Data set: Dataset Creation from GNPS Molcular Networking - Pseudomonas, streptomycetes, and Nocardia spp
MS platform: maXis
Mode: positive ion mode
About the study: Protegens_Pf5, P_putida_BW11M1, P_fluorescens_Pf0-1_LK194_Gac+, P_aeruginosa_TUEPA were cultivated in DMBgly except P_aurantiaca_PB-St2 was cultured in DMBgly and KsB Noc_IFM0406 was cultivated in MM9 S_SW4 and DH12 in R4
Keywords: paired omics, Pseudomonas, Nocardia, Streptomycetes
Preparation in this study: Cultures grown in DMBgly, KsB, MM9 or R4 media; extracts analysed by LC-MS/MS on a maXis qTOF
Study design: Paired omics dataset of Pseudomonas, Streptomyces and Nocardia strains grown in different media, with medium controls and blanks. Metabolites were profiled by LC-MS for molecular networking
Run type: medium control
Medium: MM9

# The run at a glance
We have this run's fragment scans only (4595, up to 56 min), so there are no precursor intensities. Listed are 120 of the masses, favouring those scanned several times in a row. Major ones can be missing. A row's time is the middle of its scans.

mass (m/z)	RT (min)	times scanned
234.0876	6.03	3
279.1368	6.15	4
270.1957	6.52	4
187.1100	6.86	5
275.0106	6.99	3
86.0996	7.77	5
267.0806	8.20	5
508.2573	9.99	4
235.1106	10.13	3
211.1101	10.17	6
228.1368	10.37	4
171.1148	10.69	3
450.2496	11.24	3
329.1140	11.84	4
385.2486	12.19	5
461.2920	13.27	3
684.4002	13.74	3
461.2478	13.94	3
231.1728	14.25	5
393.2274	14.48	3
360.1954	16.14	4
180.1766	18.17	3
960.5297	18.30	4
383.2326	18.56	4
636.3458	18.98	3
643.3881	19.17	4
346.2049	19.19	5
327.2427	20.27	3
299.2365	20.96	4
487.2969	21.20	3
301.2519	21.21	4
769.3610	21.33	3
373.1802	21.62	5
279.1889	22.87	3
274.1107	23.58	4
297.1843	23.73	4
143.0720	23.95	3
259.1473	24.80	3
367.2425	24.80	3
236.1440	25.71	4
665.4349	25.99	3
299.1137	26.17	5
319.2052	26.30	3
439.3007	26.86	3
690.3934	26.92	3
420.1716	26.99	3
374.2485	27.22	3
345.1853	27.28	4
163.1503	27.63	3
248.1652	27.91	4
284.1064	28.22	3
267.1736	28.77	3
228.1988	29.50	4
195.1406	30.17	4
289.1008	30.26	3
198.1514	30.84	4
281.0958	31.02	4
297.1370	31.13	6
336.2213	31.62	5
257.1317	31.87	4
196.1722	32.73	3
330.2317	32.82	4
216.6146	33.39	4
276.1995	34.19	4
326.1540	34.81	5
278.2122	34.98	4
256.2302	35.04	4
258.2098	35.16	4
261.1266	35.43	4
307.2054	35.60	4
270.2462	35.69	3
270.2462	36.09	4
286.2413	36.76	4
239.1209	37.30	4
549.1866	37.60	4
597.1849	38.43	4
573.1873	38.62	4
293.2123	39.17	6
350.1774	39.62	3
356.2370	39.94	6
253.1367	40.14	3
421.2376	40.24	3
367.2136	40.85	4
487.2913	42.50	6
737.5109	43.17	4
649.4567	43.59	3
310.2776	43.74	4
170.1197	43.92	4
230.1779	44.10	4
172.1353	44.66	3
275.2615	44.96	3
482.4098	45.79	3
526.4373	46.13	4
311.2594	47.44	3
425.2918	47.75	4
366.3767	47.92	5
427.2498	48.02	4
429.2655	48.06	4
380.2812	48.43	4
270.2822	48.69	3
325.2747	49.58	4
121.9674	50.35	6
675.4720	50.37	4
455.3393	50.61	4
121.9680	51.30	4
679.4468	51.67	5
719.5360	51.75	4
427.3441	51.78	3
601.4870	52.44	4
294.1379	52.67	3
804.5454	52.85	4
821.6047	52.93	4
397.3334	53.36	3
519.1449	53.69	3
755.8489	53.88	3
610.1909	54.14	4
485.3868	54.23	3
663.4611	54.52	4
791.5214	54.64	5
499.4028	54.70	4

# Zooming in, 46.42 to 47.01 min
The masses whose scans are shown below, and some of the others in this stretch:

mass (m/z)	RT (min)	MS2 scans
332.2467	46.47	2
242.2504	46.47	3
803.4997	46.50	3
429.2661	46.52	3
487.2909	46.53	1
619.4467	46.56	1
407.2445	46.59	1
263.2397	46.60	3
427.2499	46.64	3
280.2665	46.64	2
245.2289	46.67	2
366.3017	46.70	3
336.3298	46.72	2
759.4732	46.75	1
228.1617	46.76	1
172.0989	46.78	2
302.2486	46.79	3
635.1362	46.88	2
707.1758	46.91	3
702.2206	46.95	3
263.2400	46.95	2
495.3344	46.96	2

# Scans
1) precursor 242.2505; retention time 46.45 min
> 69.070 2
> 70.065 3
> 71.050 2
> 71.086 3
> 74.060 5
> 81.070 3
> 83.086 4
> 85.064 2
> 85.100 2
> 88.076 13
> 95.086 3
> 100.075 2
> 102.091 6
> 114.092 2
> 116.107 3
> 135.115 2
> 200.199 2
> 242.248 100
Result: Likely formula C15H31NO ([M+H]+, ion C15H32NO+). Estimated probability 0.97.
Peaks:
- m/z 242.248 C15H32NO+ (precursor)
- m/z 116.107 C6H14NO+
- m/z 114.092 C6H12NO+
- m/z 102.091 C5H12NO+
- m/z 100.075 C5H10NO+
- m/z 95.086 C7H11+
- m/z 88.076 C4H10NO+
- m/z 85.064 C5H9O+
- m/z 83.086 C6H11+
- m/z 81.070 C6H9+
- m/z 74.060 C3H8NO+
- m/z 71.086 C5H11+
- m/z 71.050 C4H7O+
- m/z 70.065 C4H8N+
- m/z 69.070 C5H9+
Candidates for C15H31NO [M+H]+, with the chance of each:
- 21% Pentadecanamide, CCCCCCCCCCCCCCC(N)=O
- 79% other

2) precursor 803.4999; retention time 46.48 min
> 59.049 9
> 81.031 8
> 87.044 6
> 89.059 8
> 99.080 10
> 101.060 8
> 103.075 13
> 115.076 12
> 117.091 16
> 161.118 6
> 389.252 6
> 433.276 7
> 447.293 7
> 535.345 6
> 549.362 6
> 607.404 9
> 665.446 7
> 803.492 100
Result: By mass alone: 161.118 C8H17O3+, 117.091 C6H13O2+, 115.076 C6H11O2+, 103.075 C5H11O2+, 101.060 C5H9O2+, 99.080 C6H11O+, 89.059 C4H9O2+, 87.044 C4H7O2+, 59.049 C3H7O+. Commonly read as 89.059 (polyethylene glycol unit), though other structures fit.

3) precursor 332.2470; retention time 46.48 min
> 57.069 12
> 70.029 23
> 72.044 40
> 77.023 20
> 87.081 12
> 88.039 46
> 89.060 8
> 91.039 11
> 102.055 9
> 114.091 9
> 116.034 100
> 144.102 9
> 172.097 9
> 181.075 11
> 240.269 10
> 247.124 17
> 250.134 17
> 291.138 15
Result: Tentative composition C17H34NO5+. Estimated probability 0.63.
Peaks:
- m/z 172.097 C8H14NO3+
- m/z 144.102 C7H14NO2+
- m/z 116.034 C4H6NO3+
- m/z 114.091 C6H12NO+
- m/z 102.055 C4H8NO2+
- m/z 91.039 C3H7O3+
- m/z 88.039 C3H6NO2+
- m/z 87.081 C5H11O+
- m/z 77.023 C2H5O3+
- m/z 72.044 C3H6NO+
- m/z 70.029 C3H4NO+
- m/z 57.069 C4H9+

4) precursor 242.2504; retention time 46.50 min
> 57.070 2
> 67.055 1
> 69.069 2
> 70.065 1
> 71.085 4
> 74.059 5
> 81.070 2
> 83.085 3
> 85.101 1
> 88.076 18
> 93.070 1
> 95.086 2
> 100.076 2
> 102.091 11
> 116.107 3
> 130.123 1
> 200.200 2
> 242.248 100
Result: Tentatively Pentadecanamide, CCCCCCCCCCCCCCC(N)=O or a related isomer (C15H31NO, [M+H]+). Estimated probability 0.52. Class: Fatty Acyls.
Peaks:
- m/z 242.248 C15H32NO+ (precursor)
- m/z 200.200 C12H26NO+ loss of C3H6
- m/z 130.123 C7H16NO+
- m/z 116.107 C6H14NO+
- m/z 102.091 C5H12NO+
- m/z 100.076 C5H10NO+
- m/z 95.086 C7H11+
- m/z 93.070 C7H9+
- m/z 88.076 C4H10NO+
- m/z 85.101 C6H13+
- m/z 83.085 C6H11+
- m/z 81.070 C6H9+
- m/z 74.059 C3H8NO+
- m/z 71.085 C5H11+
- m/z 70.065 C4H8N+
- m/z 69.069 C5H9+
- m/z 67.055 C5H7+
- m/z 57.070 C4H9+
Candidates for C15H31NO [M+H]+, with the chance of each:
- 29% Pentadecanamide, CCCCCCCCCCCCCCC(N)=O
- 71% other

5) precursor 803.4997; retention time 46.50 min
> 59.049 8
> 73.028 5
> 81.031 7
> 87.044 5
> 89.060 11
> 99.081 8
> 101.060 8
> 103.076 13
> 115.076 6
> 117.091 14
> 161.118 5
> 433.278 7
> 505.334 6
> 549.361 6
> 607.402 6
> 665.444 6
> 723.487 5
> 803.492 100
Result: By mass alone: 161.118 C8H17O3+, 117.091 C6H13O2+, 115.076 C6H11O2+, 103.076 C5H11O2+, 101.060 C5H9O2+, 99.081 C6H11O+, 89.060 C4H9O2+, 87.044 C4H7O2+, 73.028 C3H5O2+, 59.049 C3H7O+. Commonly read as 89.060 (polyethylene glycol unit), though other structures fit.

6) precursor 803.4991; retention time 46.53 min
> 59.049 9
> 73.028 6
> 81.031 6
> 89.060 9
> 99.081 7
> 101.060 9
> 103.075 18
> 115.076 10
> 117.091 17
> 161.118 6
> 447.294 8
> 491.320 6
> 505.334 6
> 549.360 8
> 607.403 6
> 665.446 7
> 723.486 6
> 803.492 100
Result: By mass alone: 161.118 C8H17O3+, 117.091 C6H13O2+, 115.076 C6H11O2+, 103.075 C5H11O2+, 101.060 C5H9O2+, 99.081 C6H11O+, 89.060 C4H9O2+, 73.028 C3H5O2+, 59.049 C3H7O+. Commonly read as 89.060 (polyethylene glycol unit), though other structures fit.

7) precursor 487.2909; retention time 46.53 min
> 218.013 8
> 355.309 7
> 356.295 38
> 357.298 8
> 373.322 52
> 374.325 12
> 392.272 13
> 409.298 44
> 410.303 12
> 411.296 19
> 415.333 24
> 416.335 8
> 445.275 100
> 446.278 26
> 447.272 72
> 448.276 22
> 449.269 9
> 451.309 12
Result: Mass differences fit HCl to 451.309, C2H2O to 445.275.

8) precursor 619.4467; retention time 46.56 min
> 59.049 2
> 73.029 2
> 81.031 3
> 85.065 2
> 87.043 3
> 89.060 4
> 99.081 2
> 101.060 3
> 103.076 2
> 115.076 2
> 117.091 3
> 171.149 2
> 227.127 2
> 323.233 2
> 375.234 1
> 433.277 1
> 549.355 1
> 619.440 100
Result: By mass alone: 117.091 C6H13O2+, 115.076 C6H11O2+, 103.076 C5H11O2+, 101.060 C5H9O2+, 99.081 C6H11O+, 89.060 C4H9O2+, 85.065 C5H9O+, 73.029 C3H5O2+, 59.049 C3H7O+. Commonly read as 89.060 (polyethylene glycol unit), though other structures fit.

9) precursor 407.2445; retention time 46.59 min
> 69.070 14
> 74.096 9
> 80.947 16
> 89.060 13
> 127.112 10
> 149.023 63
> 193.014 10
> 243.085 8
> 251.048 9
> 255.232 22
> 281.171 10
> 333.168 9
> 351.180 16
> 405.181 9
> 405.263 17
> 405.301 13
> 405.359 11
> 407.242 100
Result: Tentative composition C21H36NaO6+. Estimated probability 0.82.
Peaks:
- m/z 407.242 C21H36NaO6+ (precursor)
- m/z 333.168 C17H26NaO5+ loss of C4H10O
- m/z 255.232 C16H31O2+
- m/z 243.085 C9H16NaO6+
- m/z 149.023 C8H5O3+
- m/z 127.112 C8H15O+
- m/z 69.070 C5H9+

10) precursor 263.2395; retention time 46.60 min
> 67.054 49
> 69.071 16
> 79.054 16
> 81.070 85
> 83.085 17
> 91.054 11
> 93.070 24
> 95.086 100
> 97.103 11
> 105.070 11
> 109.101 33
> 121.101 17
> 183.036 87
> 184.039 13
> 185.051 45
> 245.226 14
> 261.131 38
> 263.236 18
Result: Composition C18H31O+; not identified further. Estimated probability 1.00.
Peaks:
- m/z 263.236 C18H31O+ (precursor)
- m/z 245.226 C18H29+ loss of H2O
- m/z 121.101 C9H13+
- m/z 109.101 C8H13+
- m/z 105.070 C8H9+
- m/z 95.086 C7H11+
- m/z 93.070 C7H9+
- m/z 91.054 C7H7+
- m/z 83.085 C6H11+
- m/z 81.070 C6H9+
- m/z 79.054 C6H7+
- m/z 69.071 C5H9+
- m/z 67.054 C5H7+

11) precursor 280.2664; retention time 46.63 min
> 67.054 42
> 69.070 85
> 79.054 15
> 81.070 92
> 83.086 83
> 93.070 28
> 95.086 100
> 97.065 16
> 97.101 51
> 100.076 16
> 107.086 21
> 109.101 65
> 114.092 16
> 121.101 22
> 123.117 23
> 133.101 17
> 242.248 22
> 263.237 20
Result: Composition C18H34NO+; not identified further. Estimated probability 1.00. Class: Fatty Acyls.
Peaks:
- m/z 263.237 C18H31O+ loss of NH3
- m/z 242.248 C15H32NO+ loss of C3H2
- m/z 133.101 C10H13+
- m/z 123.117 C9H15+
- m/z 121.101 C9H13+
- m/z 114.092 C6H12NO+
- m/z 109.101 C8H13+
- m/z 107.086 C8H11+
- m/z 100.076 C5H10NO+
- m/z 97.101 C7H13+
- m/z 97.065 C6H9O+
- m/z 95.086 C7H11+
- m/z 93.070 C7H9+
- m/z 83.086 C6H11+
- m/z 81.070 C6H9+
- m/z 79.054 C6H7+
- m/z 69.070 C5H9+
- m/z 67.054 C5H7+

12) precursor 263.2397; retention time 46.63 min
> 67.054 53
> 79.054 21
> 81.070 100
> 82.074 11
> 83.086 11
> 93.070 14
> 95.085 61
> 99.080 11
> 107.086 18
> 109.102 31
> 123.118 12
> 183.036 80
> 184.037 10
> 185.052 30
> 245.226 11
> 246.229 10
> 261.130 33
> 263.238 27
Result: Composition C18H31O+; not identified further. Estimated probability 1.00.
Peaks:
- m/z 263.238 C18H31O+ (precursor)
- m/z 245.226 C18H29+ loss of H2O
- m/z 123.118 C9H15+
- m/z 109.102 C8H13+
- m/z 107.086 C8H11+
- m/z 99.080 C6H11O+
- m/z 95.085 C7H11+
- m/z 93.070 C7H9+
- m/z 83.086 C6H11+
- m/z 81.070 C6H9+
- m/z 79.054 C6H7+
- m/z 67.054 C5H7+

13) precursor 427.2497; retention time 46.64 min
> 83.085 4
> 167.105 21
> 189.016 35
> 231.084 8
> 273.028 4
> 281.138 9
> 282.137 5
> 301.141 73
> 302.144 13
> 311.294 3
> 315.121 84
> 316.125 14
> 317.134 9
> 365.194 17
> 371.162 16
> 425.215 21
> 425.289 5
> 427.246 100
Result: Ranked ion formulas (unconfirmed): C24H36NaO5+, score 0.24.

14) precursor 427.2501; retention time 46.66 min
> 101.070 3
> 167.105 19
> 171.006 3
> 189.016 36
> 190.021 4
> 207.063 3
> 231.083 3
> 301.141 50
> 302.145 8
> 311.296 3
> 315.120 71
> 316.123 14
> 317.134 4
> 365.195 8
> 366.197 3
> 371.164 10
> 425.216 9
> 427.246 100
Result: Likely formula C24H36O5 ([M+Na]+, ion C24H36NaO5+). Estimated probability 0.93.
Peaks:
- m/z 427.246 C24H36NaO5+ (precursor)
- m/z 315.120 C16H20NaO5+
- m/z 301.141 C16H22NaO4+
- m/z 207.063 C9H12NaO4+
- m/z 189.016 C8H6NaO4+
- m/z 167.105 C8H16NaO2+
Candidates for C24H36O5 [M+Na]+, with the chance of each:
- 8% CCCCC(CC)COC(=O)c1ccccc1C(=O)OCC(CC)CCC(C)=O (in silico)
- 5% 2-O-octanoyl 1-O-octyl benzene-1,2-dicarboxylate, CCCCCCCCOC(=O)c1ccccc1C(=O)OC(=O)CCCCCCC
- 87% other

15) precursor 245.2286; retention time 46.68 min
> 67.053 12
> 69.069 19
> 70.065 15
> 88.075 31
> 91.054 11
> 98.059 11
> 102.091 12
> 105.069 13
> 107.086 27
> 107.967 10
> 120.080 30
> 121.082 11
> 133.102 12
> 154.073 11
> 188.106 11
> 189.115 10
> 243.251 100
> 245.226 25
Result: By mass alone: 133.102 C10H13+.

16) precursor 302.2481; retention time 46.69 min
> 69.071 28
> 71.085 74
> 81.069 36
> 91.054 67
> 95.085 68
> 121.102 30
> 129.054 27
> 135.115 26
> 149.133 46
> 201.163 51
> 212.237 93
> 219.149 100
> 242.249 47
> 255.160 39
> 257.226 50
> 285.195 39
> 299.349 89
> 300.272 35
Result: Tentative composition C18H33NNaO+.

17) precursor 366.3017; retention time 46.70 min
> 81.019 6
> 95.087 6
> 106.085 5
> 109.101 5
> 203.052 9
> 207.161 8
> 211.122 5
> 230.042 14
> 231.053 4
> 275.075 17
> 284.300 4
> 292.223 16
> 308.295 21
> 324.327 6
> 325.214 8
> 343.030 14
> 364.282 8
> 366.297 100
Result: By mass alone: 109.101 C8H13+.

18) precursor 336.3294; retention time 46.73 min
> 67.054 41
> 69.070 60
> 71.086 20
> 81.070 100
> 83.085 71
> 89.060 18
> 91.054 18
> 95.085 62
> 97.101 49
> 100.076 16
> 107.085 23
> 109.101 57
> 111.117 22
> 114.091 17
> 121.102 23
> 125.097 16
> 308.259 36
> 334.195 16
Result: Composition C22H42NO+; not identified further. Estimated probability 0.97.
Peaks:
- m/z 125.097 C8H13O+
- m/z 121.102 C9H13+
- m/z 114.091 C6H12NO+
- m/z 111.117 C8H15+
- m/z 109.101 C8H13+
- m/z 107.085 C8H11+
- m/z 100.076 C5H10NO+
- m/z 97.101 C7H13+
- m/z 95.085 C7H11+
- m/z 91.054 C7H7+
- m/z 83.085 C6H11+
- m/z 81.070 C6H9+
- m/z 71.086 C5H11+
- m/z 69.070 C5H9+
- m/z 67.054 C5H7+

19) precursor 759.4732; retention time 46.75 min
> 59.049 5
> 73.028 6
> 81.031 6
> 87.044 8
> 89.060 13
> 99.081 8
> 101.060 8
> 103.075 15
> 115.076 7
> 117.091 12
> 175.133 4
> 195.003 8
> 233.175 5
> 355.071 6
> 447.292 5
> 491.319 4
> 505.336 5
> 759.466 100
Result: By mass alone: 117.091 C6H13O2+, 115.076 C6H11O2+, 103.075 C5H11O2+, 101.060 C5H9O2+, 99.081 C6H11O+, 89.060 C4H9O2+, 87.044 C4H7O2+, 73.028 C3H5O2+, 59.049 C3H7O+. Commonly read as 89.060 (polyethylene glycol unit), though other structures fit.

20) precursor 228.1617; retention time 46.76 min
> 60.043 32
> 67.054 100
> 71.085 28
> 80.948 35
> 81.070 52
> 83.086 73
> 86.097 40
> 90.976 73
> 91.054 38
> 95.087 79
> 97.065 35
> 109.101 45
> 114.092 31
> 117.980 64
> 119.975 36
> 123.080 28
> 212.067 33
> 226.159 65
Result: Composition C12H22NO3+; not identified further.

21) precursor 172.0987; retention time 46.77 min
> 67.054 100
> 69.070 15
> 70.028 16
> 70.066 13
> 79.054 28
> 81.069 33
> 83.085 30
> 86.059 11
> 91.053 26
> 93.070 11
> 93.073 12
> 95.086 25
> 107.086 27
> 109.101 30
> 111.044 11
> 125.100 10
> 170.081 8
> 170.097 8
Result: Likely formula C8H13NO3 ([M+H]+, ion C8H14NO3+). Estimated probability 0.84.
Peaks:
- m/z 111.044 C6H7O2+ loss of C2H7NO
- m/z 95.086 C7H11+ loss of CH3NO3
- m/z 93.070 C7H9+ loss of CH5NO3
- m/z 86.059 C4H8NO+ loss of C4H6O2
- m/z 83.085 C6H11+ loss of C2H3NO3
- m/z 81.069 C6H9+ loss of C2H5NO3
- m/z 79.054 C6H7+ loss of C2H7NO3
- m/z 70.066 C4H8N+
- m/z 70.028 C3H4NO+
- m/z 69.070 C5H9+
- m/z 67.054 C5H7+

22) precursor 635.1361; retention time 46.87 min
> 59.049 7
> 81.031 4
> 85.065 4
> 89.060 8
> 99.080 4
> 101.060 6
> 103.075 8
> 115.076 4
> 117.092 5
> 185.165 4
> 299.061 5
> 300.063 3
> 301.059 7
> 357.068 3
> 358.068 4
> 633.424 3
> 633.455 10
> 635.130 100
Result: By mass alone: 117.092 C6H13O2+, 115.076 C6H11O2+, 103.075 C5H11O2+, 101.060 C5H9O2+, 89.060 C4H9O2+, 85.065 C5H9O+, 59.049 C3H7O+. Commonly read as 89.060 (polyethylene glycol unit), though other structures fit.

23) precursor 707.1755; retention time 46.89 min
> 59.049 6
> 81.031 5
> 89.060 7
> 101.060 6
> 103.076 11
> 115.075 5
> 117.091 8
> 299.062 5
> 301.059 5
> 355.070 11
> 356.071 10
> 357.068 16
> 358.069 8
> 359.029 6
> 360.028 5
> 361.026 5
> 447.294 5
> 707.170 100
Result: By mass alone: 115.075 C6H11O2+, 103.076 C5H11O2+, 101.060 C5H9O2+, 89.060 C4H9O2+, 59.049 C3H7O+. Commonly read as 89.060 (polyethylene glycol unit), though other structures fit.

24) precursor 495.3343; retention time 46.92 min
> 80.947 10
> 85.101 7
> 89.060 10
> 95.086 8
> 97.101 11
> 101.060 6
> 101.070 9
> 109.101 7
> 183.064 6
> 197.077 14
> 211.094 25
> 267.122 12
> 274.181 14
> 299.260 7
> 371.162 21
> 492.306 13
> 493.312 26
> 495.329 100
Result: By mass alone: 109.101 C8H13+, 101.060 C5H9O2+, 97.101 C7H13+, 95.086 C7H11+, 89.060 C4H9O2+, 85.101 C6H13+. Commonly read as 89.060 (polyethylene glycol unit), though other structures fit.

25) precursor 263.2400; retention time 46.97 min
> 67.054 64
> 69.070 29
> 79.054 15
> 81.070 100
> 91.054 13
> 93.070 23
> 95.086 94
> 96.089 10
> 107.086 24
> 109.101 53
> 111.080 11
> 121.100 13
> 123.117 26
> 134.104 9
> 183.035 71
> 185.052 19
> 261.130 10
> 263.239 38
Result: Composition C18H31O+; not identified further. Estimated probability 1.00.
Peaks:
- m/z 263.239 C18H31O+ (precursor)
- m/z 123.117 C9H15+
- m/z 111.080 C7H11O+
- m/z 109.101 C8H13+
- m/z 107.086 C8H11+
- m/z 95.086 C7H11+
- m/z 93.070 C7H9+
- m/z 91.054 C7H7+
- m/z 81.070 C6H9+
- m/z 79.054 C6H7+
- m/z 69.070 C5H9+
- m/z 67.054 C5H7+

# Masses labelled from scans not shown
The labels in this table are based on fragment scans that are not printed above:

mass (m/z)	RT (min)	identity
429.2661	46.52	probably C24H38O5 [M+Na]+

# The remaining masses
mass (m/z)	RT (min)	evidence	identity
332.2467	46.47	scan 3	tentatively C17H34NO5+
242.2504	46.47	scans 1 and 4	tentatively Pentadecanamide or an isomer, C15H31NO [M+H]+
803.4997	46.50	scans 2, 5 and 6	not assigned
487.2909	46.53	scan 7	not assigned
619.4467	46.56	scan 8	not assigned
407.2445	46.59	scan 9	tentatively C21H36NaO6+
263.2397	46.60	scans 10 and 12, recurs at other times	C18H31O+ (perhaps background, or a peak's tail)
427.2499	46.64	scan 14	probably C24H36O5 [M+Na]+
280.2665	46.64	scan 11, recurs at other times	C18H34NO+ (perhaps background, or a peak's tail)
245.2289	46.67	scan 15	not assigned
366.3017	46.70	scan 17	not assigned
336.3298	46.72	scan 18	C22H42NO+
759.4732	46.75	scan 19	not assigned
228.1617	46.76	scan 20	probably C12H22NO3+
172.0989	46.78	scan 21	probably C8H13NO3 [M+H]+
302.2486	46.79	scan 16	tentatively C18H33NNaO+
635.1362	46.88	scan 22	not assigned
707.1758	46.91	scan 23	not assigned
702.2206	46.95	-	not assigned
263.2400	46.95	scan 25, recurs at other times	C18H31O+ (perhaps background, or a peak's tail)
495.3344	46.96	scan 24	not assigned